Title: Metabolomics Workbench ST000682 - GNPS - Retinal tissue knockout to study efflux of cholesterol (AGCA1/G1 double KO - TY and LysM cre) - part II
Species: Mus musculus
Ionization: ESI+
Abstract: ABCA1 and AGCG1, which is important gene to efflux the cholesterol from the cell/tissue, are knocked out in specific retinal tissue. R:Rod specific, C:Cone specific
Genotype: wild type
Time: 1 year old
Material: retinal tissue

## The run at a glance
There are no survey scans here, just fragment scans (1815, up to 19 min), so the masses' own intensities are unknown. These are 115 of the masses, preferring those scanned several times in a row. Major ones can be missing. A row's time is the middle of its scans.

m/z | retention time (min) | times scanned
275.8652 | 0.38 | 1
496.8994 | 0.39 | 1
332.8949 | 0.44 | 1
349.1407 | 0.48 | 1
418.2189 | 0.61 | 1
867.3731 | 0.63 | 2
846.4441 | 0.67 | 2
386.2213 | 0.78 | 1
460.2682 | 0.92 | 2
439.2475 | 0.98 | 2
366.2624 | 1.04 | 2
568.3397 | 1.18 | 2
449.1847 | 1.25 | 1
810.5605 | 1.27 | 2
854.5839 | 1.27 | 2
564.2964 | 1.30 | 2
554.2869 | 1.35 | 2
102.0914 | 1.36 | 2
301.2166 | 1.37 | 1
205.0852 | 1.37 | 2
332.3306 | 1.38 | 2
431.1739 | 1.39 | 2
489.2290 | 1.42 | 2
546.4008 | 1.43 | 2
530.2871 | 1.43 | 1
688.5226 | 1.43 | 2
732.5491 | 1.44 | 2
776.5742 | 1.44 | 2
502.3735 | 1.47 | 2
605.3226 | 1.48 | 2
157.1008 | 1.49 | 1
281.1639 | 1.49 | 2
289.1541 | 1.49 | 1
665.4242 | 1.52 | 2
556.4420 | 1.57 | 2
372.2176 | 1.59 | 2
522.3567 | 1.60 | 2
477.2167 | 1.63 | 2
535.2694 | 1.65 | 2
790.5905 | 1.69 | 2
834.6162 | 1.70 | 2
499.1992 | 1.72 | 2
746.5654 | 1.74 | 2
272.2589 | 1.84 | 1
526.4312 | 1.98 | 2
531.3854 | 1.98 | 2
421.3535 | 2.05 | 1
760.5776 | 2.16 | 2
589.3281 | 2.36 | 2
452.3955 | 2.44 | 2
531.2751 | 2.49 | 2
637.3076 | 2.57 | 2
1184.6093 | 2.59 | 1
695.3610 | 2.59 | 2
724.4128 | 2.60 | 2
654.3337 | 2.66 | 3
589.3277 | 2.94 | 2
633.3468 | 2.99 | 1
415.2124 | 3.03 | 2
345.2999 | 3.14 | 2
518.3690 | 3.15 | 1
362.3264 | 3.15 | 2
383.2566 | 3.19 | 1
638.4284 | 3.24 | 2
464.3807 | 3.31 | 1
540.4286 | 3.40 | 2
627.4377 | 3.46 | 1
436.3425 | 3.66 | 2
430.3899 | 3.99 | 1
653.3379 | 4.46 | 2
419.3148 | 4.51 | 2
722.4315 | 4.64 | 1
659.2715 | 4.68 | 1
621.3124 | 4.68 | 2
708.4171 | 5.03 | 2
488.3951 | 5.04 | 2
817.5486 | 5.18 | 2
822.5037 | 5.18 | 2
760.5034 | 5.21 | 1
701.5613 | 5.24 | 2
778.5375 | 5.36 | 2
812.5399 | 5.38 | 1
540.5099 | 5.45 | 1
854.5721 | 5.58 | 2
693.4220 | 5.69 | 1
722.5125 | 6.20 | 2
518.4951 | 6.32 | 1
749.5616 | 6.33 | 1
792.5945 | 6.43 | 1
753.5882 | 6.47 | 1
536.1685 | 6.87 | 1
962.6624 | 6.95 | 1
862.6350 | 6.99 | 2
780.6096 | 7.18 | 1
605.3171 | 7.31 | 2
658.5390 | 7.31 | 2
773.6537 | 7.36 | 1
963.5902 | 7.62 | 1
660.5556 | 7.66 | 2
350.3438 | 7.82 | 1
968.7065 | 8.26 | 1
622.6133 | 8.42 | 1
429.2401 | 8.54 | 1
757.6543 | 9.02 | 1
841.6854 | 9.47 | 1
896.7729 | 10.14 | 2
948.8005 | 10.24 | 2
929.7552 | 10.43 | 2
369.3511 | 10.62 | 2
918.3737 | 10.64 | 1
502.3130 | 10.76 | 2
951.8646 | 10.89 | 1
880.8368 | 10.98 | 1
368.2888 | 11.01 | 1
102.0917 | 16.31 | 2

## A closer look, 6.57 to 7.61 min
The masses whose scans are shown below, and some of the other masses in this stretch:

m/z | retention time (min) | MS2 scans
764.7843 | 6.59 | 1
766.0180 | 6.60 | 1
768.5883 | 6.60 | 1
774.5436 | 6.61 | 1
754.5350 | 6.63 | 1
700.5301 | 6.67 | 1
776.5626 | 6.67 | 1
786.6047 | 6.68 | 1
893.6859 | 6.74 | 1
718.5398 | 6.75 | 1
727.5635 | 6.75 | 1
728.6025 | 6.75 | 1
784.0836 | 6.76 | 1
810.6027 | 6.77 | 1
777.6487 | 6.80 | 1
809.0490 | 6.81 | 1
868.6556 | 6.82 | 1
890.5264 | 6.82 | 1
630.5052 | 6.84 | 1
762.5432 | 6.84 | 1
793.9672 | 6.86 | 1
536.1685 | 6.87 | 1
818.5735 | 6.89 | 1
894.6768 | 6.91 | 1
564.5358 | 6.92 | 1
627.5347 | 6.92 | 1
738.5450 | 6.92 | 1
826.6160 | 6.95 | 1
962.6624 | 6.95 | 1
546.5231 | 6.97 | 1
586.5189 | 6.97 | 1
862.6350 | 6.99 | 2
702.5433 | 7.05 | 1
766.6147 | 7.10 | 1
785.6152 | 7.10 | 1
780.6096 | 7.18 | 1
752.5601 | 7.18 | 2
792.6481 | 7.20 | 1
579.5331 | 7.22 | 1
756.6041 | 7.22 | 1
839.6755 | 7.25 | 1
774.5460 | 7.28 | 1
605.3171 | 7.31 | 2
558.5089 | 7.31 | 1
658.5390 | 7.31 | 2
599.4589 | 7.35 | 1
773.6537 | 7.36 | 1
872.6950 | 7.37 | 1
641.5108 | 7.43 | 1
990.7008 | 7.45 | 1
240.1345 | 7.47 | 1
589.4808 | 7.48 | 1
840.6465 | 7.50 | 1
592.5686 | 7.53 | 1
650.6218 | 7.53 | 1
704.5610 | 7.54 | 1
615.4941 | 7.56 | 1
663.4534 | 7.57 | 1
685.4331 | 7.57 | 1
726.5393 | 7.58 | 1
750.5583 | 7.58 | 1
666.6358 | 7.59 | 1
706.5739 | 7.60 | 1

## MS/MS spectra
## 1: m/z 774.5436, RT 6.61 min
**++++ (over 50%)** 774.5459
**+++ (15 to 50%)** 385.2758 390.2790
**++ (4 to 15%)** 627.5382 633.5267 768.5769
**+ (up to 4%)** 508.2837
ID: Composition C45H77NO7P+; not identified further. Confidence 1.00. Likely class: Glycerophospholipids.
Peak formulas, by exact mass: 774.5459: C45H77NO7P+ (precursor); 633.5267: C43H69O3+; 508.2837: C27H43NO6P+; 385.2758: C25H37O3+

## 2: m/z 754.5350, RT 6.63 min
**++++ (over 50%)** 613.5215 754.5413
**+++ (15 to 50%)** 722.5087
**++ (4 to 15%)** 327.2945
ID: C42H77NO8P+; most likely C42H76NO8P as [M+H]+. No structure assigned. Confidence 0.98. Likely class: Glycerophospholipids.
Peak formulas, by exact mass: 754.5413: C42H77NO8P+ (precursor); 722.5087: C41H73NO7P+ (CH4O lost); 613.5215: C40H69O4+; 327.2945: C23H37N+•

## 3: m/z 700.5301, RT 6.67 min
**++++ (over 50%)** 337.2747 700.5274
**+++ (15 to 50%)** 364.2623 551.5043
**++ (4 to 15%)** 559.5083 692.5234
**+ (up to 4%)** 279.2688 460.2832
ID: C39H75NO7P+; most likely C39H74NO7P as [M+H]+. No structure assigned. Confidence 0.99. Likely class: Glycerophospholipids.
Peak formulas, by exact mass: 700.5274: C39H75NO7P+ (precursor); 559.5083: C37H67O3+; 551.5043: C35H67O4+; 460.2832: C23H43NO6P+; 337.2747: C21H37O3+; 279.2688: C19H35O+

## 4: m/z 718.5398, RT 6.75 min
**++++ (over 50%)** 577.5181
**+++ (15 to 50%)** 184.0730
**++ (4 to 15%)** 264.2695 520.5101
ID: Composition C39H77NO8P+; not identified further. Confidence 1.00. Likely class: Glycerophospholipids.
Peak formulas, by exact mass: 577.5181: C37H69O4+; 520.5101: C34H66NO2+; 264.2695: C18H34N+; 184.0730: C5H15NO4P+

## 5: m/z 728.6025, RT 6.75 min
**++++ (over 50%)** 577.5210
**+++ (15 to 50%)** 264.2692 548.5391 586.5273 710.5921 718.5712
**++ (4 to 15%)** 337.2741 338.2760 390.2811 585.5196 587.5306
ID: Probably HexCer 36:1;O2, C42H81NO8, as [M+H]+. This scan alone may not settle the call. Confidence 0.85.
Peak formulas, by exact mass: 710.5921: C42H80NO7+ (H2O lost); 577.5210: C37H69O4+; 548.5391: C36H70NO2+; 390.2811: C27H36NO+; 337.2741: C21H37O3+; 264.2692: C18H34N+

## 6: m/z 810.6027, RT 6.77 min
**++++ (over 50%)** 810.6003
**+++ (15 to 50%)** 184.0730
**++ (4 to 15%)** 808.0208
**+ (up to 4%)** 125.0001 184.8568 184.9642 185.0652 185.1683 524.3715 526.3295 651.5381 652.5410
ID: Level 3: PC 38:4 | C46H84NO8P | [M+H]+.
Peak formulas, by exact mass: 810.6003: C46H85NO8P+ (precursor); 652.5410: C39H75NO4P+; 651.5381: C43H71O4+; 526.3295: C28H49NO6P+; 524.3715: C26H55NO7P+; 184.0730: C5H15NO4P+; 125.0001: C2H6O4P+

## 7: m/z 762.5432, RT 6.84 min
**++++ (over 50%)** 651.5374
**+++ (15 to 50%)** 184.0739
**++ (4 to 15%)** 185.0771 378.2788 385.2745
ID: Composition C44H77NO7P+; not identified further. Confidence 0.96. Likely class: Glycerophospholipids.
Peak formulas, by exact mass: 651.5374: C43H71O4+; 184.0739: C5H15NO4P+

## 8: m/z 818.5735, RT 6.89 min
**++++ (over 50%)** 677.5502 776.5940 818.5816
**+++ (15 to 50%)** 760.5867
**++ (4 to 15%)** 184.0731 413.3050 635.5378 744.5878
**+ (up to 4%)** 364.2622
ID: Precursor ion composition C47H81NO8P+; no structure assigned.
Peak formulas, by exact mass: 677.5502: C45H73O4+; 184.0731: C5H15NO4P+

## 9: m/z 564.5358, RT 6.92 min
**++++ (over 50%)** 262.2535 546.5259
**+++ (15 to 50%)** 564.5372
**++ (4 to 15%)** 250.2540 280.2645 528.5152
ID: Composition C36H70NO3+; not identified further. Confidence 1.00.
Peak formulas, by exact mass: 564.5372: C36H70NO3+ (precursor); 546.5259: C36H68NO2+ (H2O lost); 528.5152: C36H66NO+ (2 H2O lost); 280.2645: C18H34NO+; 262.2535: C18H32N+; 250.2540: C17H32N+

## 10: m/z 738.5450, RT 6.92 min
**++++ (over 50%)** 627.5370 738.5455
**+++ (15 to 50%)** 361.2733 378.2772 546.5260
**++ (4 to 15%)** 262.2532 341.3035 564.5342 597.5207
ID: Best ion formula, uncertain: C42H77NO7P+.
Peak formulas, by exact mass: 738.5455: C42H77NO7P+ (precursor); 627.5370: C41H71O4+; 597.5207: C40H69O3+; 564.5342: C36H70NO3+; 546.5260: C36H68NO2+; 361.2733: C23H37O3+; 341.3035: C21H41O3+; 262.2532: C18H32N+

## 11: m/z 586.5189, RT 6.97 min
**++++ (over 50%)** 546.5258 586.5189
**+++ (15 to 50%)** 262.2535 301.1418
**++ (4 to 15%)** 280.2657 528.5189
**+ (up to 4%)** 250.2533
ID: Tentatively the lipid Cer 36:2;O2 (C36H69NO3, [M+Na]+). Confidence 0.53.
Peak formulas, by exact mass: 586.5189: C36H69NNaO3+ (precursor); 280.2657: C18H34NO+; 262.2535: C18H32N+; 250.2533: C17H32N+

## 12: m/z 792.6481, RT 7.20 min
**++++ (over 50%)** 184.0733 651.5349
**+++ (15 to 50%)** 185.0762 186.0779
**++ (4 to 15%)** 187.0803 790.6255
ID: Tentatively the lipid PC O-36:0;O (C44H90NO8P, [M+H]+). Confidence 0.68.
Peak formulas, by exact mass: 651.5349: C36H76O7P+; 184.0733: C5H15NO4P+

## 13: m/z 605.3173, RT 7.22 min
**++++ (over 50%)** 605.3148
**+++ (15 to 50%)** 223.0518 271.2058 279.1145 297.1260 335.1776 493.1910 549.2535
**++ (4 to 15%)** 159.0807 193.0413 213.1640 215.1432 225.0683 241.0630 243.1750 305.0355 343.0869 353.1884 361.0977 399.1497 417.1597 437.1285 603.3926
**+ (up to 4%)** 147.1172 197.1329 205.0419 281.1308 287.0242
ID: [M+H]+ of C33H50O6P2. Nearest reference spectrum Bis (2,4-di-tert-butylphenyl) pentaerythritol diphosphite, CC(C)(C)c1ccc(OP2OCC3(CO2)COP(Oc2ccc(C(C)(C)C)cc2C(C)(C)C)OC3)c(C(C)(C)C)c1; the fit is partial, so an isomer is as likely.
Peak formulas, by exact mass: 605.3148: C33H51O6P2+ (precursor); 279.1145: C15H20O3P+; 271.2058: C19H27O+; 243.1750: C17H23O+; 223.0518: C11H12O3P+; 215.1432: C15H19O+; 213.1640: C16H21+; 159.0807: C11H11O+

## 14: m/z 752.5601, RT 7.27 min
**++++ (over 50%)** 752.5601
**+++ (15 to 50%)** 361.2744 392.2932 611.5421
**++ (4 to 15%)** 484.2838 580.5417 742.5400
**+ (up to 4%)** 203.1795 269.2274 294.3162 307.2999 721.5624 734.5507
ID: Composition C43H79NO7P+; not identified further. Confidence 0.99. Likely class: Glycerophospholipids.
Peak formulas, by exact mass: 752.5601: C43H79NO7P+ (precursor); 734.5507: C43H77NO6P+ (H2O lost); 611.5421: C41H71O3+; 484.2838: C25H43NO6P+; 361.2744: C23H37O3+; 307.2999: C21H39O+; 294.3162: C20H40N+; 269.2274: C20H29+; 203.1795: C15H23+

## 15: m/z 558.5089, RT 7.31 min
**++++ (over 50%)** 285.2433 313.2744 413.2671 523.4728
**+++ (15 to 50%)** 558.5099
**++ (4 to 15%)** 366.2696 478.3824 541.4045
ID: The fragments point to diacylglycerol: DG 14:0_16:0, C33H64O5, [M+NH4]+.
Peak formulas, by exact mass: 558.5099: C33H68NO5+ (precursor); 523.4728: C33H63O4+ (H2O + NH3 lost); 313.2744: C19H37O3+; 285.2433: C17H33O3+

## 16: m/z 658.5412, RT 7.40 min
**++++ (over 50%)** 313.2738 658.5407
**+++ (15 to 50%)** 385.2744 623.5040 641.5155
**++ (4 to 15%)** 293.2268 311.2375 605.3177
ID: diacylglycerol; DG 16:0_22:6; C41H68O5; [M+NH4]+.
Peak formulas, by exact mass: 658.5407: C41H72NO5+ (precursor); 641.5155: C41H69O5+ (NH3 lost); 623.5040: C41H67O4+ (H2O + NH3 lost); 385.2744: C25H37O3+; 313.2738: C19H37O3+; 311.2375: C22H31O+; 293.2268: C22H29+

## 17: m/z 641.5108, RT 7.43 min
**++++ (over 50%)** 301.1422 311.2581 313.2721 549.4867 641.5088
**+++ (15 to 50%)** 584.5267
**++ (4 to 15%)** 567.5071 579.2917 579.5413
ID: Ranked ion formulas (unconfirmed): C36H69N2O7+ 0.23.

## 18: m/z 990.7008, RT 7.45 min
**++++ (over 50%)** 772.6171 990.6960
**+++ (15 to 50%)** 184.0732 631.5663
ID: Best ion formula, uncertain: C60H97NO8P+. Confidence 0.63.
Chance of each structure: CCCCCCCCCCCCCCCCCCCCCCCCCCCCCC(=O)OC(C(=O)CCCCC)C(COP(=O)([O-])OCC[N+](C)(C)C)Oc1ccc2ccc3cccc4ccc1c2c34 as [M+H]+ 28%; CCCCCCCCCCCCCCCCCCCCCCCCCCCCCC(=O)OC(C(=O)CCCCC)C(COP(=O)(O)OCC[N+](C)(C)C)Oc1ccc2ccc3cccc4ccc1c2c34 as [M]+ 3%; none of these 69%
Peak formulas, by exact mass: 990.6960: C60H97NO8P+ (precursor); 631.5663: C41H75O4+; 184.0732: C5H15NO4P+

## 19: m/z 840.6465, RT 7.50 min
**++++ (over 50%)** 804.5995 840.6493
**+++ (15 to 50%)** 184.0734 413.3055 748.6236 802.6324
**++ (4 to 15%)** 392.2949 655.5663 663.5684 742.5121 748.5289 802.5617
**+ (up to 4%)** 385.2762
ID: Tentatively the lipid PC 40:3 (C48H91NO8P, [M]+). Confidence 0.51.
Peak formulas, by exact mass: 840.6493: C48H91NO8P+ (precursor); 804.5995: C48H85O7P+•; 802.6324: C45H89NO8P+ (C3H2 lost); 748.6236: C42H87NO7P+ (C6H4O lost); 655.5663: C43H75O4+; 385.2762: C25H37O3+; 184.0734: C5H15NO4P+

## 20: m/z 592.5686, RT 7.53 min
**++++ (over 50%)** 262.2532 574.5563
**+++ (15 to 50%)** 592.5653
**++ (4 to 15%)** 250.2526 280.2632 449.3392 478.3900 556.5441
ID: Composition C38H74NO3+; not identified further. Confidence 1.00.
Peak formulas, by exact mass: 592.5653: C38H74NO3+ (precursor); 574.5563: C38H72NO2+ (H2O lost); 556.5441: C38H70NO+ (2 H2O lost); 280.2632: C18H34NO+; 262.2532: C18H32N+; 250.2526: C17H32N+

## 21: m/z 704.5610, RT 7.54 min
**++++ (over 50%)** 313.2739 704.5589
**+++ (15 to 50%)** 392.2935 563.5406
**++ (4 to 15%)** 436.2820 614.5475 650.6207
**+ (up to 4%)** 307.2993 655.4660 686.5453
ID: C39H79NO7P+; most likely C39H78NO7P as [M+H]+. No structure assigned. Confidence 0.99. Likely class: Glycerophospholipids.
Peak formulas, by exact mass: 704.5589: C39H79NO7P+ (precursor); 686.5453: C39H77NO6P+ (H2O lost); 563.5406: C37H71O3+; 436.2820: C21H43NO6P+; 392.2935: C20H43NO4P+; 313.2739: C19H37O3+; 307.2993: C21H39O+

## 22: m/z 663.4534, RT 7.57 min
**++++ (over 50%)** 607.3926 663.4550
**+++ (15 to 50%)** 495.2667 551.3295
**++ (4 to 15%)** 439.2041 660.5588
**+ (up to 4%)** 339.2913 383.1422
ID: C42H63O4P, [M+H]+: Tris(2,4-di-tert-butylphenyl)phosphate or an isomer (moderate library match). CC(C)(C)c1ccc(OP(=O)(Oc2ccc(C(C)(C)C)cc2C(C)(C)C)Oc2ccc(C(C)(C)C)cc2C(C)(C)C)c(C(C)(C)C)c1. Compound class: Organic acids and derivatives > Organic phosphoric acids and derivatives.
Peak formulas, by exact mass: 663.4550: C42H64O4P+ (precursor); 607.3926: C38H56O4P+ (C4H8 lost); 551.3295: C34H48O4P+; 495.2667: C30H40O4P+; 439.2041: C26H32O4P+; 383.1422: C22H24O4P+

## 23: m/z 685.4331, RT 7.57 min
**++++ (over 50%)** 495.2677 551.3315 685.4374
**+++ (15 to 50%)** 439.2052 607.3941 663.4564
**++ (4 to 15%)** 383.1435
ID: Elutes with scan 22, and the two masses fit one molecule, C42H63O4P, as [M+H]+ there and [M+Na]+ here. Formula C42H63O4P, ion [M+Na]+. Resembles Tris(2,4-di-tert-butylphenyl)phosphate (CC(C)(C)c1ccc(OP(=O)(Oc2ccc(C(C)(C)C)cc2C(C)(C)C)Oc2ccc(C(C)(C)C)cc2C(C)(C)C)c(C(C)(C)C)c1) but not peak for peak; possibly an isomer. Class: Organic acids and derivatives / Organic phosphoric acids and derivatives.
Peak formulas, by exact mass: 685.4374: C42H63NaO4P+ (precursor); 607.3941: C38H56O4P+ (C4H7Na lost); 551.3315: C34H48O4P+; 439.2052: C26H32O4P+; 383.1435: C22H24O4P+

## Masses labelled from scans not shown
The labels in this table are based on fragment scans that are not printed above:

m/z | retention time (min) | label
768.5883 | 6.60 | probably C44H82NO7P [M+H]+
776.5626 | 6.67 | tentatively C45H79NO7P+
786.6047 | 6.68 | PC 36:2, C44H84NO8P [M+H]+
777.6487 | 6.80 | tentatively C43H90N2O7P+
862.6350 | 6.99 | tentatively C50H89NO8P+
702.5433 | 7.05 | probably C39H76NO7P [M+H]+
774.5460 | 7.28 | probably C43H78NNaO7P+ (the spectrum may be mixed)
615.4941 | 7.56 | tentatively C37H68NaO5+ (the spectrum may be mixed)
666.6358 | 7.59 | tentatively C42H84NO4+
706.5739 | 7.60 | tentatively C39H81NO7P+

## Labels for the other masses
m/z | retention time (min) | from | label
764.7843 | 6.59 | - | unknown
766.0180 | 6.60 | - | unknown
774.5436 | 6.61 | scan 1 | C45H77NO7P+
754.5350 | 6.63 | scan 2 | probably C42H76NO8P [M+H]+
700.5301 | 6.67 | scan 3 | probably C39H74NO7P [M+H]+
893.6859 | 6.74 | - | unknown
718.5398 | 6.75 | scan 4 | C39H77NO8P+
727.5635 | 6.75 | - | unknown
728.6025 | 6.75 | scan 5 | likely HexCer 36:1;O2, C42H81NO8 [M+H]+
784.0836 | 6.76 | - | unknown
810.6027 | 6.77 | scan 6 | PC 38:4, C46H84NO8P [M+H]+
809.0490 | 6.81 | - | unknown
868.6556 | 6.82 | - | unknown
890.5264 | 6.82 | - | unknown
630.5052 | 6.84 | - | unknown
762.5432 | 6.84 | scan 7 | C44H77NO7P+
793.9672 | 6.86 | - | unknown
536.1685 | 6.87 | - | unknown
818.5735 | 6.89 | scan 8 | C47H81NO8P+
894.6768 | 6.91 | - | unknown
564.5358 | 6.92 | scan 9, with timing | probably [M+H]+ of the molecule that gives 586.5189 (tentatively Cer 36:2;O2)
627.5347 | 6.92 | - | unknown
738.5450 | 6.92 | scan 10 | tentatively C42H77NO7P+
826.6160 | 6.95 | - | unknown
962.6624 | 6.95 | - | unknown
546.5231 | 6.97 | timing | probably [M+H-H2O]+ of the molecule that gives 586.5189 (tentatively Cer 36:2;O2)
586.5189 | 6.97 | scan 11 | tentatively Cer 36:2;O2, C36H69NO3 [M+Na]+
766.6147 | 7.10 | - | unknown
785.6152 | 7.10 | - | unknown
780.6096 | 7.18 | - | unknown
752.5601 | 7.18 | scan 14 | C43H79NO7P+
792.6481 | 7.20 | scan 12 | tentatively PC O-36:0;O, C44H90NO8P [M+H]+
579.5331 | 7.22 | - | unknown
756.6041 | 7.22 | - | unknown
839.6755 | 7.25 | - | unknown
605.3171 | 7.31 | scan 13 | tentatively Bis (2,4-di-tert-butylphenyl) pentaerythritol diphosphite or an isomer, C33H50O6P2 [M+H]+, usually a lab contaminant
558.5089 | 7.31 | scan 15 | DG 14:0_16:0, C33H64O5 [M+NH4]+
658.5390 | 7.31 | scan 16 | DG 16:0_22:6, C41H68O5 [M+NH4]+
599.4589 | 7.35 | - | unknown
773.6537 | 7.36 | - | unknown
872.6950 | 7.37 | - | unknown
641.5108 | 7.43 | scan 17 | unknown
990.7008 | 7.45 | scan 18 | tentatively C60H97NO8P+
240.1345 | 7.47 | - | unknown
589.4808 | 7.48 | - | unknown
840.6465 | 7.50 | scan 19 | tentatively PC 40:3, C48H91NO8P [M]+
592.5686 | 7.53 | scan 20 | C38H74NO3+
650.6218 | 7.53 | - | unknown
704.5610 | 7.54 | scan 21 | probably C39H78NO7P [M+H]+
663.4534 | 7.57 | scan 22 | tentatively Tris(2,4-di-tert-butylphenyl)phosphate or an isomer, C42H63O4P [M+H]+, usually a lab contaminant
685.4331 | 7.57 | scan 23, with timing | probably [M+Na]+ of the molecule that gives 663.4534 (tentatively Tris(2,4-di-tert-butylphenyl)phosphate or an isomer), usually a lab contaminant
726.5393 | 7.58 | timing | probably [M+Na]+ of the molecule that gives 704.5610 (C39H78NO7P)
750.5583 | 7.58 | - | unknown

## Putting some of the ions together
- At 6.97 min, 3 masses probably come from one molecule, tentatively Cer 36:2;O2 (C36H69NO3): 586.5189 [M+Na]+, 564.5358 [M+H]+ and 546.5231 [M+H-H2O]+.
- At 7.54 min, 2 masses probably come from one molecule, C39H78NO7P: 704.5610 [M+H]+ and 726.5393 [M+Na]+.
- At 7.57 min, 2 masses probably come from one molecule, tentatively Tris(2,4-di-tert-butylphenyl)phosphate or an isomer (C42H63O4P), usually a lab contaminant: 663.4534 [M+H]+ and 685.4331 [M+Na]+.